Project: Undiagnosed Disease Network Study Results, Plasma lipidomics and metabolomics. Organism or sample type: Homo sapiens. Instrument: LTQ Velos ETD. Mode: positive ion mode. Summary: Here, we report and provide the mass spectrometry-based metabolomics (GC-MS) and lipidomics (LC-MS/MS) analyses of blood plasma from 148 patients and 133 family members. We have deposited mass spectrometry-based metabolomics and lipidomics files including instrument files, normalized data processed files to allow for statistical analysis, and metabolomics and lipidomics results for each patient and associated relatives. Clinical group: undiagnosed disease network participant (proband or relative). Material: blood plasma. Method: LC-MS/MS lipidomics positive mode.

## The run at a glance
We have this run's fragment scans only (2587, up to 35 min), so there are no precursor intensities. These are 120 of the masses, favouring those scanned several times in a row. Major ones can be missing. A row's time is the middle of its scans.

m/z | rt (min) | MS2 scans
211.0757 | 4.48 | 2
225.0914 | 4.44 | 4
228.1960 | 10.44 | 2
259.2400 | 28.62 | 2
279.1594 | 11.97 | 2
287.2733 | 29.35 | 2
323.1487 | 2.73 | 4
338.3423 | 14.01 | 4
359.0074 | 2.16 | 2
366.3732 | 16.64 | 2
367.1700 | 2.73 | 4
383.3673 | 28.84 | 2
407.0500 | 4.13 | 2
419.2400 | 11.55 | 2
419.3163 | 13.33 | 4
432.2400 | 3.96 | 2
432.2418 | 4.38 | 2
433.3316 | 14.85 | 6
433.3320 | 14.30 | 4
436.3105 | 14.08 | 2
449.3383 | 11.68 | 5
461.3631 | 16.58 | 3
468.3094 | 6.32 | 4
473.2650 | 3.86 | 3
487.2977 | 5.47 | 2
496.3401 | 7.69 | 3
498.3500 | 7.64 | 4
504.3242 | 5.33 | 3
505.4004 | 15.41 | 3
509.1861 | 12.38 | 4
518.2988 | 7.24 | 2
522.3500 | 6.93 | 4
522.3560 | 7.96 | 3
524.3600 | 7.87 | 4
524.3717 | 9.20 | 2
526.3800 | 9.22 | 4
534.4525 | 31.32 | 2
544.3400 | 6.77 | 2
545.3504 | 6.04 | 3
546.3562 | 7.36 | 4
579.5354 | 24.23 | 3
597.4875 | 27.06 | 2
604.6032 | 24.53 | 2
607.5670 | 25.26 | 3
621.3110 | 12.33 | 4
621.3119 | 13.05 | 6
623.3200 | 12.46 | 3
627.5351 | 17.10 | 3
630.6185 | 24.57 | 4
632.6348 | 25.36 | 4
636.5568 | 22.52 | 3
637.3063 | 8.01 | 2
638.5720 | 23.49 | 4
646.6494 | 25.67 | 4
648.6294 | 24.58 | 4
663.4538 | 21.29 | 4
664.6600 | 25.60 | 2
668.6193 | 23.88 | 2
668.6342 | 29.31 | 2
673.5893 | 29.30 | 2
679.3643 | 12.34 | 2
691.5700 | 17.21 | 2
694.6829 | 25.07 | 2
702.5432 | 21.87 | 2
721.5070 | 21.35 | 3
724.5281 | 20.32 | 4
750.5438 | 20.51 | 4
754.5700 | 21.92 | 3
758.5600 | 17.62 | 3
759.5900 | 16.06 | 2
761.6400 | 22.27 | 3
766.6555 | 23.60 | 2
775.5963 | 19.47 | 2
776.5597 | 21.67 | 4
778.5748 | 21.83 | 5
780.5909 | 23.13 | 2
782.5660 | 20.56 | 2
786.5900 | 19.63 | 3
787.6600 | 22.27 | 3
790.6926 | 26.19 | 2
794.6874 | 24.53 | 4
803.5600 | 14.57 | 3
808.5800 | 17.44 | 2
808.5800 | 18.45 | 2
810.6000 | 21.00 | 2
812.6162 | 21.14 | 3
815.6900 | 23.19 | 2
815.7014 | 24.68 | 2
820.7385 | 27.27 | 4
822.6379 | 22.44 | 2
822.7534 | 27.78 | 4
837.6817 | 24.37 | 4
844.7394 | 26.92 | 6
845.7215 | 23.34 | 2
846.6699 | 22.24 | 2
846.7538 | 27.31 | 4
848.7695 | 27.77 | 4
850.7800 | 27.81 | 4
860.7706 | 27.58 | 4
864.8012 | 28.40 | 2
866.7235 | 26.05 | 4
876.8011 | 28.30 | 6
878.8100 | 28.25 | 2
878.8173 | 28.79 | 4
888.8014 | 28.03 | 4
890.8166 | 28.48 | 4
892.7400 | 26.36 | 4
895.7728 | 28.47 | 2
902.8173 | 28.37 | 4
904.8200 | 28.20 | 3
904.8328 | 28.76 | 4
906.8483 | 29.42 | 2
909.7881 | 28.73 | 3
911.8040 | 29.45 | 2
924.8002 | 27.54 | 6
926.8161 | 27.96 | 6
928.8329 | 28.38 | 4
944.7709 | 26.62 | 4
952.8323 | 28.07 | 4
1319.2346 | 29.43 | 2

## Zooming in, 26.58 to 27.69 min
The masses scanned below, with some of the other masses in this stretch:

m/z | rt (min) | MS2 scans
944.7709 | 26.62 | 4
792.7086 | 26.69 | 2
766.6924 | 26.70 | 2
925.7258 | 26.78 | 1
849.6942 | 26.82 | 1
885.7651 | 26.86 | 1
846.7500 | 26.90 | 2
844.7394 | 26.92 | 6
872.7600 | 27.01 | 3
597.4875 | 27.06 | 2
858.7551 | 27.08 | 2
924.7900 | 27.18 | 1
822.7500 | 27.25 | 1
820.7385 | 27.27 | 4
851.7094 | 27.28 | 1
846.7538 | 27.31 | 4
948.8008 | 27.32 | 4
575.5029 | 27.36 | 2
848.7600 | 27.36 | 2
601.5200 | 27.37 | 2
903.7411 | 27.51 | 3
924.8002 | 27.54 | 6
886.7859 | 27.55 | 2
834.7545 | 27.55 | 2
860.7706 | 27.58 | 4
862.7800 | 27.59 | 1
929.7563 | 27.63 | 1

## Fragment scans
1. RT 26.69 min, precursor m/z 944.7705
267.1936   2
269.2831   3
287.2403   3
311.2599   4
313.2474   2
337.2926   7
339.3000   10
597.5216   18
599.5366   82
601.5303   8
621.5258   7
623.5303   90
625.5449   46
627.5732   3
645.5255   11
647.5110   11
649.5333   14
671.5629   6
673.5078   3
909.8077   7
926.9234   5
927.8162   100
Best ion formula, uncertain: C61H102NO6+.

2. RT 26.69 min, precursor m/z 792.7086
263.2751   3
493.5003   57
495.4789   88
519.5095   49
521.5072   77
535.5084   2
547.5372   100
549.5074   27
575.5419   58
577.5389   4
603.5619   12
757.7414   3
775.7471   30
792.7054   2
Best ion formula, uncertain: C49H94NO6+. A better scan would help confirm this.

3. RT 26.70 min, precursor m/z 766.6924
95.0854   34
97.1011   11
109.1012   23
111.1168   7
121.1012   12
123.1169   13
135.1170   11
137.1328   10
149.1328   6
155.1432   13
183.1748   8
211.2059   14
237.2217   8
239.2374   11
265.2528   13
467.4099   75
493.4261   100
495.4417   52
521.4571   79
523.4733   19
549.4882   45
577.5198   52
Level 3: TG 44:1 | C47H88O6 | [M+NH4]+.
Peak formulas, by exact mass: m/z 95.0854 C7H11+; m/z 97.1011 C7H13+; m/z 109.1012 C8H13+; m/z 111.1168 C8H15+; m/z 121.1012 C9H13+; m/z 123.1169 C9H15+; m/z 135.1170 C10H15+; m/z 137.1328 C10H17+; m/z 149.1328 C11H17+; m/z 155.1432 C10H19O+; m/z 183.1748 C12H23O+; m/z 211.2059 C14H27O+; m/z 237.2217 C16H29O+; m/z 239.2374 C16H31O+; m/z 265.2528 C18H33O+; m/z 467.4099 C29H55O4+; m/z 493.4261 C31H57O4+; m/z 495.4417 C31H59O4+; m/z 521.4571 C33H61O4+; m/z 523.4733 C33H63O4+; m/z 549.4882 C35H65O4+; m/z 577.5198 C37H69O4+

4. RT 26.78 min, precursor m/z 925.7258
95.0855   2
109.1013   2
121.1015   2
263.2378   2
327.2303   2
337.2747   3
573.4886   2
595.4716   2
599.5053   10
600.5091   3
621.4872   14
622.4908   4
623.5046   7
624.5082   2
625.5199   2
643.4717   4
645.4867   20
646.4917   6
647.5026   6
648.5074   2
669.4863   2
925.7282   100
C59H98NaO6+; most likely C59H98O6 as [M+Na]+. No structure assigned. (p = 0.95). Likely class: Glycerolipids.
Peak formulas, by exact mass: m/z 95.0855 C7H11+; m/z 109.1013 C8H13+; m/z 121.1015 C9H13+; m/z 263.2378 C18H31O+; m/z 327.2303 C20H32NaO2+; m/z 337.2747 C21H37O3+; m/z 573.4886 C37H65O4+; m/z 599.5053 C39H67O4+; m/z 623.5046 C41H67O4+; m/z 669.4863 C43H66NaO4+; m/z 925.7282 C59H98NaO6+ precursor

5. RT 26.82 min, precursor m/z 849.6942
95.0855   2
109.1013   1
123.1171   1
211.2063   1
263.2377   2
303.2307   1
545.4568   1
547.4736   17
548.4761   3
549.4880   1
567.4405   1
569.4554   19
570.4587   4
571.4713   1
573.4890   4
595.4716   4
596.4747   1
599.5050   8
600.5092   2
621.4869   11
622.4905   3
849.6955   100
Best ion formula, uncertain: C53H94NaO6+.
Peak formulas, by exact mass: m/z 95.0855 C7H11+; m/z 109.1013 C8H13+; m/z 123.1171 C9H15+; m/z 211.2063 C14H27O+; m/z 263.2377 C18H31O+; m/z 303.2307 C18H32NaO2+; m/z 547.4736 C35H63O4+; m/z 573.4890 C37H65O4+; m/z 599.5050 C39H67O4+; m/z 621.4869 C39H66NaO4+; m/z 849.6955 C53H94NaO6+ precursor

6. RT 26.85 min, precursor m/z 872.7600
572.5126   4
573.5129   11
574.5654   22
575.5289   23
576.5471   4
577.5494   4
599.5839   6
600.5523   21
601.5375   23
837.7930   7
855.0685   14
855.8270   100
Composition C55H100NO6+; not identified further. The selected precursor is its M+2 isotope peak.

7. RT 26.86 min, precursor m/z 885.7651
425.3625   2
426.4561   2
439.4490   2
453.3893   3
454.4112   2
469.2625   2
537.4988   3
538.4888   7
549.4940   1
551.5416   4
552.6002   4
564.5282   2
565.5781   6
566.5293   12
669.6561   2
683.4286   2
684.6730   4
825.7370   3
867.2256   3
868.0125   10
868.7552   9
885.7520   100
Best ion formula, uncertain: C55H101N2O6+. This ion alone may not settle the call.

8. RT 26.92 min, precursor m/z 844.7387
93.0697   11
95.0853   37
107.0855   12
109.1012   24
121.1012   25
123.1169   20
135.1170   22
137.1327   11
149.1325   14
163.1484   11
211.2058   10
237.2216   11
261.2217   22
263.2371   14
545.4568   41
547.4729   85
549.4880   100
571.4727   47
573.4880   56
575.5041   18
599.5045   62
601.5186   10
triacylglycerol; TG 50:4; C53H94O6; [M+NH4]+.
Peak formulas, by exact mass: m/z 93.0697 C7H9+; m/z 95.0853 C7H11+; m/z 107.0855 C8H11+; m/z 109.1012 C8H13+; m/z 121.1012 C9H13+; m/z 123.1169 C9H15+; m/z 135.1170 C10H15+; m/z 137.1327 C10H17+; m/z 149.1325 C11H17+; m/z 163.1484 C12H19+; m/z 211.2058 C14H27O+; m/z 237.2216 C16H29O+; m/z 261.2217 C18H29O+; m/z 263.2371 C18H31O+; m/z 545.4568 C35H61O4+; m/z 547.4729 C35H63O4+; m/z 549.4880 C35H65O4+; m/z 571.4727 C37H63O4+; m/z 573.4880 C37H65O4+; m/z 575.5041 C37H67O4+; m/z 599.5045 C39H67O4+; m/z 601.5186 C39H69O4+

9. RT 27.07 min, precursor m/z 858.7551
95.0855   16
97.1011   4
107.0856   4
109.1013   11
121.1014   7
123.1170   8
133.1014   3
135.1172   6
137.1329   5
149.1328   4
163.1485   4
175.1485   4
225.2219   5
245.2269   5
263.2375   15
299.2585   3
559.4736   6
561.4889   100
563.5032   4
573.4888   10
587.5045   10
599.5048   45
Level 3: TG 51:4 | C54H96O6 | [M+NH4]+.
Peak formulas, by exact mass: m/z 95.0855 C7H11+; m/z 109.1013 C8H13+; m/z 121.1014 C9H13+; m/z 123.1170 C9H15+; m/z 135.1172 C10H15+; m/z 137.1329 C10H17+; m/z 149.1328 C11H17+; m/z 163.1485 C12H19+; m/z 225.2219 C15H29O+; m/z 245.2269 C18H29+; m/z 263.2375 C18H31O+; m/z 559.4736 C36H63O4+; m/z 561.4889 C36H65O4+; m/z 573.4888 C37H65O4+; m/z 587.5045 C38H67O4+; m/z 599.5048 C39H67O4+

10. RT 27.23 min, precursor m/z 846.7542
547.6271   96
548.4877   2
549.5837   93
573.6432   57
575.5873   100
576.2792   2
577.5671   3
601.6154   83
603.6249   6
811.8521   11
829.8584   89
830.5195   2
Composition C53H100NO6+; not identified further. A better scan would help confirm this.

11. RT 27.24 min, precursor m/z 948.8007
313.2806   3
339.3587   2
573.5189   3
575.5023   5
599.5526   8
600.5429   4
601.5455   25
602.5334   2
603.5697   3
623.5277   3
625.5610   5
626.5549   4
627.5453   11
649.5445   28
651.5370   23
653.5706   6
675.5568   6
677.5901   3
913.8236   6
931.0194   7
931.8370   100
Composition C61H106NO6+; not identified further. Some main peaks are unassigned, so the spectrum may be mixed.

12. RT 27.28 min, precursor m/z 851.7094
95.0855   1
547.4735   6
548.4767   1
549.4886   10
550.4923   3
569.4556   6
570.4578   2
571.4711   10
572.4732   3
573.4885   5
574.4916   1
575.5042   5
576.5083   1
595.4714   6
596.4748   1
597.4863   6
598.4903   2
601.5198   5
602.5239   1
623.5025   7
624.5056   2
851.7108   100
C53H96NaO6+; most likely C53H96O6 as [M+Na]+. No structure assigned. (p = 0.93). Likely class: Glycerolipids.
Peak formulas, by exact mass: m/z 95.0855 C7H11+; m/z 547.4735 C35H63O4+; m/z 549.4886 C35H65O4+; m/z 573.4885 C37H65O4+; m/z 575.5042 C37H67O4+; m/z 595.4714 C37H64NaO4+; m/z 623.5025 C39H68NaO4+; m/z 851.7108 C53H96NaO6+ precursor

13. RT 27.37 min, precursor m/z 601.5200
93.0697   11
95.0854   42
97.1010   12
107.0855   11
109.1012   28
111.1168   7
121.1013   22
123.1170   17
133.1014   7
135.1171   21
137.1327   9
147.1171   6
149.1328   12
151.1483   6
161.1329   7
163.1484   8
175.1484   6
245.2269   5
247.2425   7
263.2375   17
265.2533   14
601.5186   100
Best ion formula, uncertain: C39H69O4+. (p = 0.85).
Peak formulas, by exact mass: m/z 93.0697 C7H9+; m/z 95.0854 C7H11+; m/z 97.1010 C7H13+; m/z 107.0855 C8H11+; m/z 109.1012 C8H13+; m/z 111.1168 C8H15+; m/z 121.1013 C9H13+; m/z 123.1170 C9H15+; m/z 133.1014 C10H13+; m/z 135.1171 C10H15+; m/z 137.1327 C10H17+; m/z 147.1171 C11H15+; m/z 149.1328 C11H17+; m/z 151.1483 C11H19+; m/z 161.1329 C12H17+; m/z 163.1484 C12H19+; m/z 175.1484 C13H19+; m/z 245.2269 C18H29+; m/z 247.2425 C18H31+; m/z 263.2375 C18H31O+; m/z 265.2533 C18H33O+; m/z 601.5186 C39H69O4+ precursor

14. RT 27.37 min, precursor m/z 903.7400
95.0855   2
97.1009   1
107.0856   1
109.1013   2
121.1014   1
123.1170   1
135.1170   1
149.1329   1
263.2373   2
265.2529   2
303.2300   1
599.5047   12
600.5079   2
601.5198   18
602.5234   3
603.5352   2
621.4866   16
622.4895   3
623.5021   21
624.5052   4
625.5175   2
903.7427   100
C57H100NaO6+; most likely C57H100O6 as [M+Na]+. No structure assigned. (p = 0.99). Likely class: Glycerolipids.
Peak formulas, by exact mass: m/z 95.0855 C7H11+; m/z 109.1013 C8H13+; m/z 121.1014 C9H13+; m/z 123.1170 C9H15+; m/z 135.1170 C10H15+; m/z 263.2373 C18H31O+; m/z 265.2529 C18H33O+; m/z 303.2300 C18H32NaO2+; m/z 599.5047 C39H67O4+; m/z 601.5198 C39H69O4+; m/z 903.7427 C57H100NaO6+ precursor

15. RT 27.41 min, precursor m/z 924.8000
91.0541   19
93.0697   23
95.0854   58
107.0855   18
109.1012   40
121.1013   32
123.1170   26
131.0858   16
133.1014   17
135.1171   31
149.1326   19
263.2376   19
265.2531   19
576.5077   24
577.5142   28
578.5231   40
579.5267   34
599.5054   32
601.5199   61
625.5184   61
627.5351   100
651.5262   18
Level 3: TG 56:6 | C59H102O6 | [M+NH4]+.
Peak formulas, by exact mass: m/z 91.0541 C7H7+; m/z 93.0697 C7H9+; m/z 95.0854 C7H11+; m/z 107.0855 C8H11+; m/z 109.1012 C8H13+; m/z 121.1013 C9H13+; m/z 123.1170 C9H15+; m/z 131.0858 C10H11+; m/z 133.1014 C10H13+; m/z 135.1171 C10H15+; m/z 149.1326 C11H17+; m/z 263.2376 C18H31O+; m/z 265.2531 C18H33O+; m/z 599.5054 C39H67O4+; m/z 601.5199 C39H69O4+; m/z 625.5184 C41H69O4+; m/z 627.5351 C41H71O4+

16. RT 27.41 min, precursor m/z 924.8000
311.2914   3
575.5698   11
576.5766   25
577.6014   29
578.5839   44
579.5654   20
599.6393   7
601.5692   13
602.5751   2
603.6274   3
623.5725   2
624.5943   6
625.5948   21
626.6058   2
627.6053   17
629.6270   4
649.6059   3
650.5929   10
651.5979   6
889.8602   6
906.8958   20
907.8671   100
Best ion formula, uncertain: C59H106NO6+.

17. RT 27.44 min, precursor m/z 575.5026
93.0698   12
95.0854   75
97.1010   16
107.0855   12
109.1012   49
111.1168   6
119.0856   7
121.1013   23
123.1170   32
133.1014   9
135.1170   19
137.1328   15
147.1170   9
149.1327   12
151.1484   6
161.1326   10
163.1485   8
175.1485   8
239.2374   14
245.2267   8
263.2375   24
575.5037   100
C37H67O4+; most likely C37H68O5 as [M+H-H2O]+. No structure assigned. (p = 0.95). Likely class: Glycerolipids.
Peak formulas, by exact mass: m/z 93.0698 C7H9+; m/z 95.0854 C7H11+; m/z 97.1010 C7H13+; m/z 107.0855 C8H11+; m/z 109.1012 C8H13+; m/z 111.1168 C8H15+; m/z 119.0856 C9H11+; m/z 121.1013 C9H13+; m/z 123.1170 C9H15+; m/z 133.1014 C10H13+; m/z 135.1170 C10H15+; m/z 137.1328 C10H17+; m/z 147.1170 C11H15+; m/z 149.1327 C11H17+; m/z 151.1484 C11H19+; m/z 161.1326 C12H17+; m/z 163.1485 C12H19+; m/z 175.1485 C13H19+; m/z 239.2374 C16H31O+; m/z 245.2267 C18H29+; m/z 263.2375 C18H31O+; m/z 575.5037 C37H67O4+ precursor

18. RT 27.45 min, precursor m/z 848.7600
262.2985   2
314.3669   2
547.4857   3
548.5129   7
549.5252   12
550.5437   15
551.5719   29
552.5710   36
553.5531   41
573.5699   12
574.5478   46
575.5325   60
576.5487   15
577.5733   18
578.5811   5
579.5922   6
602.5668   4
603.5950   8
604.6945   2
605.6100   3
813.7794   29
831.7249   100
Best ion formula, uncertain: C53H100NO6+. The selected precursor is its M+2 isotope peak.

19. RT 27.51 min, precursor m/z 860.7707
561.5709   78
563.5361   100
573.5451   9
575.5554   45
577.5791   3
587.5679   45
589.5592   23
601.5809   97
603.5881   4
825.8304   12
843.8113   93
Best ion formula, uncertain: C54H102NO6+.

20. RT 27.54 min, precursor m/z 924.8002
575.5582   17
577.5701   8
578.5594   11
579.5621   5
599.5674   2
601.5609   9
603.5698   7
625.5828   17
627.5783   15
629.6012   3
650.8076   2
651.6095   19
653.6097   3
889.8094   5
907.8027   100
Best ion formula, uncertain: C59H106NO6+. A better scan would help confirm this. (p = 0.77).
Peak formulas, by exact mass: m/z 577.5701 C42H73+; m/z 603.5698 C40H75O3+; m/z 651.6095 C45H79O2+; m/z 907.8027 C59H105NO5+•

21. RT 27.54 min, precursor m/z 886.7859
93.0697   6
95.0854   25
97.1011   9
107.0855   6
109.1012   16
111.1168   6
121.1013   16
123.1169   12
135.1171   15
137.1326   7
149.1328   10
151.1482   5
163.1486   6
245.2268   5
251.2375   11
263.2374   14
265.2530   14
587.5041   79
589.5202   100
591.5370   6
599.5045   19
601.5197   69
triacylglycerol; TG 53:4; C56H100O6; [M+NH4]+.
Peak formulas, by exact mass: m/z 93.0697 C7H9+; m/z 95.0854 C7H11+; m/z 97.1011 C7H13+; m/z 107.0855 C8H11+; m/z 109.1012 C8H13+; m/z 111.1168 C8H15+; m/z 121.1013 C9H13+; m/z 123.1169 C9H15+; m/z 135.1171 C10H15+; m/z 137.1326 C10H17+; m/z 149.1328 C11H17+; m/z 151.1482 C11H19+; m/z 163.1486 C12H19+; m/z 245.2268 C18H29+; m/z 251.2375 C17H31O+; m/z 263.2374 C18H31O+; m/z 265.2530 C18H33O+; m/z 587.5041 C38H67O4+; m/z 589.5202 C38H69O4+; m/z 591.5370 C38H71O4+; m/z 599.5045 C39H67O4+; m/z 601.5197 C39H69O4+

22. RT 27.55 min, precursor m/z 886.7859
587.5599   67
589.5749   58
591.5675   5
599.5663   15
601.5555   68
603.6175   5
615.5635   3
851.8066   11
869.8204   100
Best ion formula, uncertain: C56H104NO6+.

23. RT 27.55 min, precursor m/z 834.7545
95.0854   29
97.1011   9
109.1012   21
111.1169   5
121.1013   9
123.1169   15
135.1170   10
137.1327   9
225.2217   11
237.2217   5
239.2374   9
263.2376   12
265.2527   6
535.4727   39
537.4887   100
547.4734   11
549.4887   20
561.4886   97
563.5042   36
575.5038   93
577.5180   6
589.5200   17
Lipid: TG 49:2 (C52H96O6, [M+NH4]+).
Peak formulas, by exact mass: m/z 95.0854 C7H11+; m/z 97.1011 C7H13+; m/z 109.1012 C8H13+; m/z 111.1169 C8H15+; m/z 121.1013 C9H13+; m/z 123.1169 C9H15+; m/z 135.1170 C10H15+; m/z 137.1327 C10H17+; m/z 225.2217 C15H29O+; m/z 237.2217 C16H29O+; m/z 239.2374 C16H31O+; m/z 263.2376 C18H31O+; m/z 265.2527 C18H33O+; m/z 535.4727 C34H63O4+; m/z 537.4887 C34H65O4+; m/z 547.4734 C35H63O4+; m/z 549.4887 C35H65O4+; m/z 561.4886 C36H65O4+; m/z 563.5042 C36H67O4+; m/z 575.5038 C37H67O4+; m/z 577.5180 C37H69O4+; m/z 589.5200 C38H69O4+

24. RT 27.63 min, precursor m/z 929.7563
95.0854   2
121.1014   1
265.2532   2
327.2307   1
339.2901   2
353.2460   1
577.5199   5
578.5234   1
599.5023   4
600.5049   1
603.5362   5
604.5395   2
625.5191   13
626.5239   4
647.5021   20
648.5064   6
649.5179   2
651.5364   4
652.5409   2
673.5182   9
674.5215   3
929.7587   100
Best ion formula, uncertain: C59H102NaO6+.
Peak formulas, by exact mass: m/z 95.0854 C7H11+; m/z 121.1014 C9H13+; m/z 265.2532 C18H33O+; m/z 327.2307 C20H32NaO2+; m/z 339.2901 C21H39O3+; m/z 353.2460 C22H34NaO2+; m/z 577.5199 C37H69O4+; m/z 603.5362 C39H71O4+; m/z 651.5364 C43H71O4+; m/z 673.5182 C43H70NaO4+; m/z 929.7587 C59H102NaO6+ precursor

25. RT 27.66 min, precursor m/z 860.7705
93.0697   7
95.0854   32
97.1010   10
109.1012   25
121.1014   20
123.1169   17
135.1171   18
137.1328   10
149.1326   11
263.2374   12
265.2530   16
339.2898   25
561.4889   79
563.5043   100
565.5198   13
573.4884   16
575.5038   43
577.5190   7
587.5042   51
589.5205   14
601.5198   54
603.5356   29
triacylglycerol; TG 51:3; C54H98O6; [M+NH4]+. Sum composition; the individual chains are not resolved.
Peak formulas, by exact mass: m/z 93.0697 C7H9+; m/z 95.0854 C7H11+; m/z 97.1010 C7H13+; m/z 109.1012 C8H13+; m/z 121.1014 C9H13+; m/z 123.1169 C9H15+; m/z 135.1171 C10H15+; m/z 137.1328 C10H17+; m/z 149.1326 C11H17+; m/z 263.2374 C18H31O+; m/z 265.2530 C18H33O+; m/z 339.2898 C21H39O3+; m/z 561.4889 C36H65O4+; m/z 563.5043 C36H67O4+; m/z 565.5198 C36H69O4+; m/z 573.4884 C37H65O4+; m/z 575.5038 C37H67O4+; m/z 577.5190 C37H69O4+; m/z 587.5042 C38H67O4+; m/z 589.5205 C38H69O4+; m/z 601.5198 C39H69O4+; m/z 603.5356 C39H71O4+

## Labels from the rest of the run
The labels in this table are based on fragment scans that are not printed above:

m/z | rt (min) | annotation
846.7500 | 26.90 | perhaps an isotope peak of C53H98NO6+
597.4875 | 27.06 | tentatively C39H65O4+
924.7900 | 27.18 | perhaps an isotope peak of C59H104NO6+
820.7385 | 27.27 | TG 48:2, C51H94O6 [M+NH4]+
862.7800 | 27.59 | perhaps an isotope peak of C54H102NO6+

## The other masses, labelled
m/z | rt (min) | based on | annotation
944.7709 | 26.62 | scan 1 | tentatively C61H102NO6+
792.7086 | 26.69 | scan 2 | tentatively C49H94NO6+
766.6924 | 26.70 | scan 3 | TG 44:1, C47H88O6 [M+NH4]+
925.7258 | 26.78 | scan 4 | probably C59H98O6 [M+Na]+
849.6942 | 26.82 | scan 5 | tentatively C53H94NaO6+
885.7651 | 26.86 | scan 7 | tentatively C55H101N2O6+
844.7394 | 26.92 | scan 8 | TG 50:4, C53H94O6 [M+NH4]+
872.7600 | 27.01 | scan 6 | perhaps an isotope peak of C55H100NO6+
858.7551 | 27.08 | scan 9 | TG 51:4, C54H96O6 [M+NH4]+
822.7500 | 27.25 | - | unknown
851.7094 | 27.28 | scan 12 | probably C53H96O6 [M+Na]+
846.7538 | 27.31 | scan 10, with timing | probably [M+NH4]+ of the molecule that gives 851.7094 (C53H96O6)
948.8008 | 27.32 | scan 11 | probably C61H106NO6+ (the spectrum may be mixed)
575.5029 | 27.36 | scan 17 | probably C37H68O5 [M+H-H2O]+
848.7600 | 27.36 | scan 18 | perhaps an isotope peak of C53H100NO6+
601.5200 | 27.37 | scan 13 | tentatively C39H69O4+
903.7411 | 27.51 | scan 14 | probably C57H100O6 [M+Na]+
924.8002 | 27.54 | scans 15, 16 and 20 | TG 56:6, C59H102O6 [M+NH4]+
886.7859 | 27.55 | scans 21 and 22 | TG 53:4, C56H100O6 [M+NH4]+
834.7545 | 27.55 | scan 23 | TG 49:2, C52H96O6 [M+NH4]+
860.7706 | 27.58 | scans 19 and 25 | TG 51:3, C54H98O6 [M+NH4]+
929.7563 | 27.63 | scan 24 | tentatively C59H102NaO6+

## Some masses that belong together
- At 27.28 min, 2 masses probably come from one molecule, C53H96O6: 851.7094 [M+Na]+ and 846.7538 [M+NH4]+.